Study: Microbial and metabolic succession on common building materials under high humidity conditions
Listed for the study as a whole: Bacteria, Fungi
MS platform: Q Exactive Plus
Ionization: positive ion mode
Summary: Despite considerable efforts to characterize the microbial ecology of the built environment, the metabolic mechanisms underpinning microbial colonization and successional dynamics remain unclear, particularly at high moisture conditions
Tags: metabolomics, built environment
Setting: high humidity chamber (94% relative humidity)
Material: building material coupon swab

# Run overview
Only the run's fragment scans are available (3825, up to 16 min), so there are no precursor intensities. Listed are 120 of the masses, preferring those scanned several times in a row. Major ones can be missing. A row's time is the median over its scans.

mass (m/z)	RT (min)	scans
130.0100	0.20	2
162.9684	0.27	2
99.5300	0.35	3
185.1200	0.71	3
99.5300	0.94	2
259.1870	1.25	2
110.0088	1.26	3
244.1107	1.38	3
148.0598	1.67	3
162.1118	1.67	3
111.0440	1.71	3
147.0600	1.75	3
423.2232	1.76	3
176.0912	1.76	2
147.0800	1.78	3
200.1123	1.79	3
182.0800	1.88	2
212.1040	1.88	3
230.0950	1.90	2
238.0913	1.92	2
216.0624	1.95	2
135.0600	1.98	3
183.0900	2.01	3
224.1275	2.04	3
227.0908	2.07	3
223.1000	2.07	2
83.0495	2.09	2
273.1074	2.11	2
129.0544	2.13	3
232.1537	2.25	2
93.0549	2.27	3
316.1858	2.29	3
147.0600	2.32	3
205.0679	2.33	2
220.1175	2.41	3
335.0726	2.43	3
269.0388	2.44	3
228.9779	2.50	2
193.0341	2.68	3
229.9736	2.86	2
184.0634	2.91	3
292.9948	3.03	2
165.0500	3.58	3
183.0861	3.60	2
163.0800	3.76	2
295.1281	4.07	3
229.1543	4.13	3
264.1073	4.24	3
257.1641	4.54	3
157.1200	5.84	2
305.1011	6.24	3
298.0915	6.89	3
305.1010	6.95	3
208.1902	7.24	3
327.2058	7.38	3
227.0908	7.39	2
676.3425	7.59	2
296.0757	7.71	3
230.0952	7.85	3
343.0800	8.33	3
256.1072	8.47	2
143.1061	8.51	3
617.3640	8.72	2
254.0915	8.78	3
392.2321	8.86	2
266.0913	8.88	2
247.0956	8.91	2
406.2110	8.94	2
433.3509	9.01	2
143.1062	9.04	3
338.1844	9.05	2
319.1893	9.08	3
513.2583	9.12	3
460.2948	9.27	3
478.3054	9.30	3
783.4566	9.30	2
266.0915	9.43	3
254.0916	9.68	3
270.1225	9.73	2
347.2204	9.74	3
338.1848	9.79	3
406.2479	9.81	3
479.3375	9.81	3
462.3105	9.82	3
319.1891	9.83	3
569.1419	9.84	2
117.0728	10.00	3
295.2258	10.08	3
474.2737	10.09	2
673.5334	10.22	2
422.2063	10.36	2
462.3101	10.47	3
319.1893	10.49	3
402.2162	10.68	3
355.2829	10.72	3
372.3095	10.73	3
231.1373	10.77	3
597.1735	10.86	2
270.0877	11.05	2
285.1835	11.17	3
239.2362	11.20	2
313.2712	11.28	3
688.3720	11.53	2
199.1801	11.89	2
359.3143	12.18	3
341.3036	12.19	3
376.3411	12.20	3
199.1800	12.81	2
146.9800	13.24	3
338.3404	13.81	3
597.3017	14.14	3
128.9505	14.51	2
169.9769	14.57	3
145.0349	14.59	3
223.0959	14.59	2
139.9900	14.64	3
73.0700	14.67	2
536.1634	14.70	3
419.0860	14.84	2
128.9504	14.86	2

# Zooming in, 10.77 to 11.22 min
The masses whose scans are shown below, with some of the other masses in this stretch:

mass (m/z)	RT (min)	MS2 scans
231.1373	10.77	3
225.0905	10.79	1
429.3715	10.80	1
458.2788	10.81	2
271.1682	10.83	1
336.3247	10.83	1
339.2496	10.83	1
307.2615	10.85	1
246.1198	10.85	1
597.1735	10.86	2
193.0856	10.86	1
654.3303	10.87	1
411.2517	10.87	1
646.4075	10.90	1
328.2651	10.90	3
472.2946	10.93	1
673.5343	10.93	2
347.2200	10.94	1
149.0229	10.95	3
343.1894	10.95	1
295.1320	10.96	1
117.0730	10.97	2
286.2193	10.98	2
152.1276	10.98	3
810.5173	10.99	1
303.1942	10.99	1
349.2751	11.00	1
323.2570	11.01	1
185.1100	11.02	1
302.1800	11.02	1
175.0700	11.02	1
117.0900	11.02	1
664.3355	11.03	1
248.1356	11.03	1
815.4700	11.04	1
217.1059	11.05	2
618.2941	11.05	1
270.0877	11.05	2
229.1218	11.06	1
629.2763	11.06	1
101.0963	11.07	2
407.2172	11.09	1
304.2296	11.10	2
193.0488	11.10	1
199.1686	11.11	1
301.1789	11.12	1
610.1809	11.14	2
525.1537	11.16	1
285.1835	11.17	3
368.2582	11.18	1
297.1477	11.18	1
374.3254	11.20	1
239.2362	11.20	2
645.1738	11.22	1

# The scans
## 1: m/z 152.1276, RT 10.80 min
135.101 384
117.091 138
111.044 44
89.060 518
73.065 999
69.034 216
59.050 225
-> [M+NH4]+ of C6H14O3, probably 2-(2-Ethoxyethoxy)ethanol, CCOCCOCCO. Class: Organooxygen compounds.
Structure candidates for C6H14O3 [M+NH4]+, most likely first: 2-(2-Ethoxyethoxy)ethanol, CCOCCOCCO (77%); other (23%)
Assigned peaks: 59.050 C3H7O+; 69.034 C4H5O+; 73.065 C4H9O+; 89.060 C4H9O2+; 117.091 C6H13O2+ (H2O + NH3 lost); 135.101 C6H15O3+ (NH3 lost)

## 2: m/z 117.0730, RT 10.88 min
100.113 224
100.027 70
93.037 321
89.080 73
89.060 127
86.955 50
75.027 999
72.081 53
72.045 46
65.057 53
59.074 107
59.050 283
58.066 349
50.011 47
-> Losses from the precursor: C3H6 to 75.027. Formula: undetermined. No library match.

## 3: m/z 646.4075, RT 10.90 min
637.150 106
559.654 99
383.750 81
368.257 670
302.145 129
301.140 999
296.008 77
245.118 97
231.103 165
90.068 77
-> Ion formula probably C40H56NO6+. This ion alone may not settle the call. Some main peaks are unassigned, so the spectrum may be mixed.

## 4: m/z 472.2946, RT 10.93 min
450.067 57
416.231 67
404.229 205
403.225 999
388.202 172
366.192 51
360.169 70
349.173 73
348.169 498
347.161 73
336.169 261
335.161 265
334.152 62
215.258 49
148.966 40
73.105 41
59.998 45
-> Likely formula C30H37N3O2 ([M+H]+, ion C30H38N3O2+).
Assigned peaks: 335.161 C20H21N3O2+•; 336.169 C20H22N3O2+; 348.169 C21H22N3O2+; 360.169 C22H22N3O2+; 388.202 C24H26N3O2+ (C6H12 lost); 403.225 C25H29N3O2+•

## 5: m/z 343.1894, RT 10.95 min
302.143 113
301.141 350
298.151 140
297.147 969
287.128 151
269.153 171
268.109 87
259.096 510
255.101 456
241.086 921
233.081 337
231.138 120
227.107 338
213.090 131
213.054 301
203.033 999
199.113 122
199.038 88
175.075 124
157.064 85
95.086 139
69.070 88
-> Likely formula C21H26O4 ([M+H]+, ion C21H27O4+).
Assigned peaks: 69.070 C5H9+; 95.086 C7H11+; 157.064 C11H9O+; 175.075 C11H11O2+; 199.038 C12H7O3+; 203.033 C11H7O4+; 213.054 C13H9O3+; 213.090 C14H13O2+; 227.107 C15H15O2+; 231.138 C15H19O2+; 233.081 C13H13O4+; 241.086 C15H13O3+; 255.101 C16H15O3+ (C5H12O lost); 259.096 C15H15O4+ (C6H12 lost); 269.153 C18H21O2+ (C3H6O2 lost); 287.128 C17H19O4+ (C4H8 lost); 297.147 C19H21O3+ (C2H6O lost)

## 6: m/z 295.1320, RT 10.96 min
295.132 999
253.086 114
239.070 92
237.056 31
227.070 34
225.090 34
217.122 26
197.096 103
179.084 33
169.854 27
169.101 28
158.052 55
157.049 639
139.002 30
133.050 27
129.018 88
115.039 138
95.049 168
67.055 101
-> Ion formula probably C19H19O3+. This ion alone may not settle the call.

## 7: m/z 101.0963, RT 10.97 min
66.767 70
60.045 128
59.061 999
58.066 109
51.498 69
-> Ion formula probably C6H13O+. This scan alone may not settle the call. Some main peaks are unassigned, so the spectrum may be mixed.

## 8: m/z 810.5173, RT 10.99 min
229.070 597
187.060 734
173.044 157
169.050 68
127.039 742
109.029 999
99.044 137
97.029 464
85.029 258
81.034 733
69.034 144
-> Low-mass fragments fit 127.039 C6H7O3+, 109.029 C6H5O2+, 99.044 C5H7O2+, 97.029 C5H5O2+, 85.029 C4H5O2+, 81.034 C5H5O+, 69.034 C4H5O+. Formula: undetermined. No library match.

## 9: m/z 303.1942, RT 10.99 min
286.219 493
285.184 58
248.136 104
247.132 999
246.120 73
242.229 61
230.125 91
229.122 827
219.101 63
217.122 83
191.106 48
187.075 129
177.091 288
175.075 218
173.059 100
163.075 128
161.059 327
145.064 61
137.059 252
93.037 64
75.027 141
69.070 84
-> [M+H]+ of C19H26O3; best candidate, uncertain: CCCC=CC=Cc1c(O)cc(CCC(C)C)c(O)c1C=O.
Structure candidates for C19H26O3 [M+H]+, most likely first: CCCC=CC=Cc1c(O)cc(CCC(C)C)c(O)c1C=O (59%); other (41%)
Assigned peaks: 69.070 C5H9+; 137.059 C8H9O2+; 145.064 C10H9O+; 161.059 C10H9O2+; 163.075 C10H11O2+; 173.059 C11H9O2+; 175.075 C11H11O2+; 177.091 C11H13O2+; 187.075 C12H11O2+; 191.106 C12H15O2+; 217.122 C14H17O2+ (C5H10O lost); 219.101 C13H15O3+ (C6H12 lost); 229.122 C15H17O2+ (C4H10O lost); 247.132 C15H19O3+ (C4H8 lost); 285.184 C19H25O2+ (H2O lost)

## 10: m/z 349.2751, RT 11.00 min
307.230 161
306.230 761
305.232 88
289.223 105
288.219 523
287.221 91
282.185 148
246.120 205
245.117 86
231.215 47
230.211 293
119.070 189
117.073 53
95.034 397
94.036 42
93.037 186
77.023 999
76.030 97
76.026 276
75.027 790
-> Losses from the precursor: C3H6 to 307.230. Low-mass fragments fit 119.070 C5H11O3+, 77.023 C2H5O3+. Formula: undetermined. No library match.

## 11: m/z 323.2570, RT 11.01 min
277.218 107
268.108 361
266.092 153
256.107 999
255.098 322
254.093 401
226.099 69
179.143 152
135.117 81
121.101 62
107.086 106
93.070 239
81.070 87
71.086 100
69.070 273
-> Ion formula probably C20H35O3+. Some main peaks are unassigned, so the spectrum may be mixed.

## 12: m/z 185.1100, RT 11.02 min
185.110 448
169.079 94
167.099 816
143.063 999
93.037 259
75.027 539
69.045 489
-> Losses from the precursor: H2O to 167.099, C3H6 to 143.063. Low-mass fragments fit 69.045 C3H5N2+. Formula: undetermined. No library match.

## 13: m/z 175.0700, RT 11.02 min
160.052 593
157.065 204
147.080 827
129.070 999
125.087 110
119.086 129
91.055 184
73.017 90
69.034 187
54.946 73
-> Low-mass fragments fit 69.034 C4H5O+. Formula: undetermined. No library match.

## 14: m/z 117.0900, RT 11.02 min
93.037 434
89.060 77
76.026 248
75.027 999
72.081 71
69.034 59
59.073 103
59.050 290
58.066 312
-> Ion formula probably C6H13O2+. This scan alone may not settle the call. Some main peaks are unassigned, so the spectrum may be mixed.

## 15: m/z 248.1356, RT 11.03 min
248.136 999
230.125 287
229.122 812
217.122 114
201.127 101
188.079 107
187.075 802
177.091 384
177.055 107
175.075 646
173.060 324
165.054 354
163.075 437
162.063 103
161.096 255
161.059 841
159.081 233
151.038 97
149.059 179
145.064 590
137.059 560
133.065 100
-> The ion is C15H19O3+. The selected precursor is its M+1 isotope peak.

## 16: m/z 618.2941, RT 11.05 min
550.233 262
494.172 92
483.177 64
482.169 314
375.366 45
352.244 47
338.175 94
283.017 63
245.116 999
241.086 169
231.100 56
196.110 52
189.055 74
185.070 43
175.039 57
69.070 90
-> Losses from the precursor: C5H8 to 550.233. Low-mass fragments fit 69.070 C5H9+. Formula: undetermined. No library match.

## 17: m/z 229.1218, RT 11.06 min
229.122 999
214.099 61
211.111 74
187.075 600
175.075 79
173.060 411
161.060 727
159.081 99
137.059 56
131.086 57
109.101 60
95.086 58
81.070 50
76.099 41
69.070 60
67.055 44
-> The ion is C15H17O2+.
Assigned peaks: 67.055 C5H7+; 69.070 C5H9+; 81.070 C6H9+; 95.086 C7H11+; 109.101 C8H13+; 131.086 C10H11+ (C5H6O2 lost); 137.059 C8H9O2+ (C7H8 lost); 159.081 C11H11O+ (C4H6O lost); 161.060 C10H9O2+ (C5H8 lost); 173.060 C11H9O2+ (C4H8 lost); 175.075 C11H11O2+ (C4H6 lost); 187.075 C12H11O2+ (C3H6 lost); 211.111 C15H15O+ (H2O lost); 229.122 C15H17O2+ precursor

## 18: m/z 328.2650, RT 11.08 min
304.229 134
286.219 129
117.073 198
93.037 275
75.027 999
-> Losses from the precursor: C3H6 to 286.219. Tentative formulas, best first: C19H38NOS+ 0.32. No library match.

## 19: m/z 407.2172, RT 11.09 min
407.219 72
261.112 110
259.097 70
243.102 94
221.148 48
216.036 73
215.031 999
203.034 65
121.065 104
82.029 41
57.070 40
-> Ion formula probably C24H32NaO4+.
Structure candidates for C24H32O4 [M+Na]+, most likely first: 4-farnesyl-3,5-dihydroxy-6-methylphthalide, CC(C)=CCCC(C)=CCCC(C)=CCc1c(O)c(C)c2c(c1O)C(=O)OC2 (20%); other (80%)
Assigned peaks: 57.070 C4H9+; 121.065 C8H9O+; 203.034 C11H7O4+; 215.031 C10H8NaO4+; 243.102 C15H15O3+; 259.097 C15H15O4+; 261.112 C15H17O4+; 407.219 C24H32NaO4+ precursor

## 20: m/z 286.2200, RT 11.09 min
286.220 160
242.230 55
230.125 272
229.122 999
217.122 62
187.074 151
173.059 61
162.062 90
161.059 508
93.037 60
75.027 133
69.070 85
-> Ion formula probably C12H32NO6+. This ion alone may not settle the call. Some main peaks are unassigned, so the spectrum may be mixed.

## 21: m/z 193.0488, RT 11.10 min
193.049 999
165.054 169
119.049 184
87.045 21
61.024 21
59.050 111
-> The ion is C10H9O4+.
Assigned peaks: 119.049 C8H7O+ (C2H2O3 lost); 165.054 C9H9O3+ (CO lost); 193.049 C10H9O4+ precursor

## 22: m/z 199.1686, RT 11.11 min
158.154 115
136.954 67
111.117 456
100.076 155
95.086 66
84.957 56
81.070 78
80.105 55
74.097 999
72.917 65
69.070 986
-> Likely formula C12H22O2 ([M+H]+, ion C12H23O2+).
Assigned peaks: 69.070 C5H9+; 81.070 C6H9+; 95.086 C7H11+; 111.117 C8H15+ (C4H8O2 lost)

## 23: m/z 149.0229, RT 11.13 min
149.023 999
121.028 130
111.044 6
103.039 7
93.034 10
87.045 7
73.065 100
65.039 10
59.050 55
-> The ion is C8H5O3+. May be an in-source fragment.

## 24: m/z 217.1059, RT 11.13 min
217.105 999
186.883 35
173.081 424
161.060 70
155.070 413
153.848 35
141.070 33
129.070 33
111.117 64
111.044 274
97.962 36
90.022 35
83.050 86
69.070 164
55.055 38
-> Tentative formulas, best first: C10H17O5+ 0.82. Top candidate: [M+H]+ of C10H16O5. Under C10H17O5+: peaks explained: 173.081 C8H13O4+, 155.070 C8H11O3+, 111.117 C8H15+, 111.044 C6H7O2+, 83.050 C5H7O+, 69.070 C5H9+, 55.055 C4H7+. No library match.

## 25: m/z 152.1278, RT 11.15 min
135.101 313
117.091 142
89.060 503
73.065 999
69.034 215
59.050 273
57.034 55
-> [M+NH4]+ of C6H14O3, probably 2-(2-Ethoxyethoxy)ethanol, CCOCCOCCO. Class: Organooxygen compounds.
Structure candidates for C6H14O3 [M+NH4]+, most likely first: 2-(2-Ethoxyethoxy)ethanol, CCOCCOCCO (78%); other (22%)
Assigned peaks: 57.034 C3H5O+; 59.050 C3H7O+; 69.034 C4H5O+; 73.065 C4H9O+; 89.060 C4H9O2+; 117.091 C6H13O2+ (H2O + NH3 lost); 135.101 C6H15O3+ (NH3 lost)

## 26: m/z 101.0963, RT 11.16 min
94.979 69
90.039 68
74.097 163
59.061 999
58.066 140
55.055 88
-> Ion formula probably C6H13O+. This scan alone may not settle the call. Some main peaks are unassigned, so the spectrum may be mixed.

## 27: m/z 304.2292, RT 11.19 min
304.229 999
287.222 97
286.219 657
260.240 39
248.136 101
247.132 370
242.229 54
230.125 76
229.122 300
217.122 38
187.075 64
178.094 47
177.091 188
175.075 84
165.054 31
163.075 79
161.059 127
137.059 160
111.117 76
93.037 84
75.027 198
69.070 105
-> Losses from the precursor: H2O to 286.219. Low-mass fragments fit 111.117 C8H15+, 69.070 C5H9+. Formula: undetermined. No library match.

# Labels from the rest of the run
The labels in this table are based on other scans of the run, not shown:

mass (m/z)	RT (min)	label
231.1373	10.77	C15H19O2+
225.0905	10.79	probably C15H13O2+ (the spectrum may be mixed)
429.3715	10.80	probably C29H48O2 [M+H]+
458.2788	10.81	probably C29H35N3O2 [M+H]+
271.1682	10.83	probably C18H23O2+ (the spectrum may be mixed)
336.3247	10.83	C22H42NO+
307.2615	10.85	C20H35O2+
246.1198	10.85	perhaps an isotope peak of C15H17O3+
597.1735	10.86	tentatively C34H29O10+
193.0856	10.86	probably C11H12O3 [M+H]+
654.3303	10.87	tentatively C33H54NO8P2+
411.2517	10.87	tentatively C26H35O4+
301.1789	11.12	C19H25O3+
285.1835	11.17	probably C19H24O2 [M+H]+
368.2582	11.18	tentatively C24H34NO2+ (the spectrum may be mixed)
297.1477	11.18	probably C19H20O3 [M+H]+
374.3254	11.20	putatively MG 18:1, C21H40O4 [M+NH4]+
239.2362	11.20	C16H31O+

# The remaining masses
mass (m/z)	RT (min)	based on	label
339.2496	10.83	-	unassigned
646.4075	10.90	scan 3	tentatively C40H56NO6+ (the spectrum may be mixed)
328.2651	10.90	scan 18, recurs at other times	unassigned (perhaps background, or a peak's tail)
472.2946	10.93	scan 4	probably C30H37N3O2 [M+H]+
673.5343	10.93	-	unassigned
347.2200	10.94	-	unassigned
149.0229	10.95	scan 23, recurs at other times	probably C8H5O3+ (perhaps background, or a peak's tail)
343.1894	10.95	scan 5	probably C21H26O4 [M+H]+
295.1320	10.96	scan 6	tentatively C19H19O3+
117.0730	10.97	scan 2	unassigned
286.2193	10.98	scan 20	tentatively C12H32NO6+ (the spectrum may be mixed)
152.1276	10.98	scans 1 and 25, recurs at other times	likely 2-(2-Ethoxyethoxy)ethanol, C6H14O3 [M+NH4]+, usually a lab contaminant (perhaps background, or a peak's tail)
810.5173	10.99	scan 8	unassigned
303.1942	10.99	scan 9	tentatively CCCC=CC=Cc1c(O)cc(CCC(C)C)c(O)c1C=O, C19H26O3 [M+H]+
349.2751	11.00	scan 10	unassigned
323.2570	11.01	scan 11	tentatively C20H35O3+ (the spectrum may be mixed)
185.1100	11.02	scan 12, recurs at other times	unassigned (perhaps background, or a peak's tail)
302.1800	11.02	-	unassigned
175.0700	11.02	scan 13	unassigned
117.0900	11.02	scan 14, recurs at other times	tentatively C6H13O2+ (the spectrum may be mixed) (perhaps background, or a peak's tail)
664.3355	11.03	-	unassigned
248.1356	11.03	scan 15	perhaps an isotope peak of C15H19O3+
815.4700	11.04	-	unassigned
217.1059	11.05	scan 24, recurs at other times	unassigned (perhaps background, or a peak's tail)
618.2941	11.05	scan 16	unassigned
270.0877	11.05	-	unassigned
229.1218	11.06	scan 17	C15H17O2+
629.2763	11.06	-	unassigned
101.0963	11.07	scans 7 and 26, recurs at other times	tentatively C6H13O+ (the spectrum may be mixed) (perhaps background, or a peak's tail)
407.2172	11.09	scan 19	tentatively C24H32NaO4+
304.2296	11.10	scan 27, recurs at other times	unassigned (perhaps background, or a peak's tail)
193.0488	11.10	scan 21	C10H9O4+
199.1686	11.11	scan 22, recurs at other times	probably C12H22O2 [M+H]+ (perhaps background, or a peak's tail)
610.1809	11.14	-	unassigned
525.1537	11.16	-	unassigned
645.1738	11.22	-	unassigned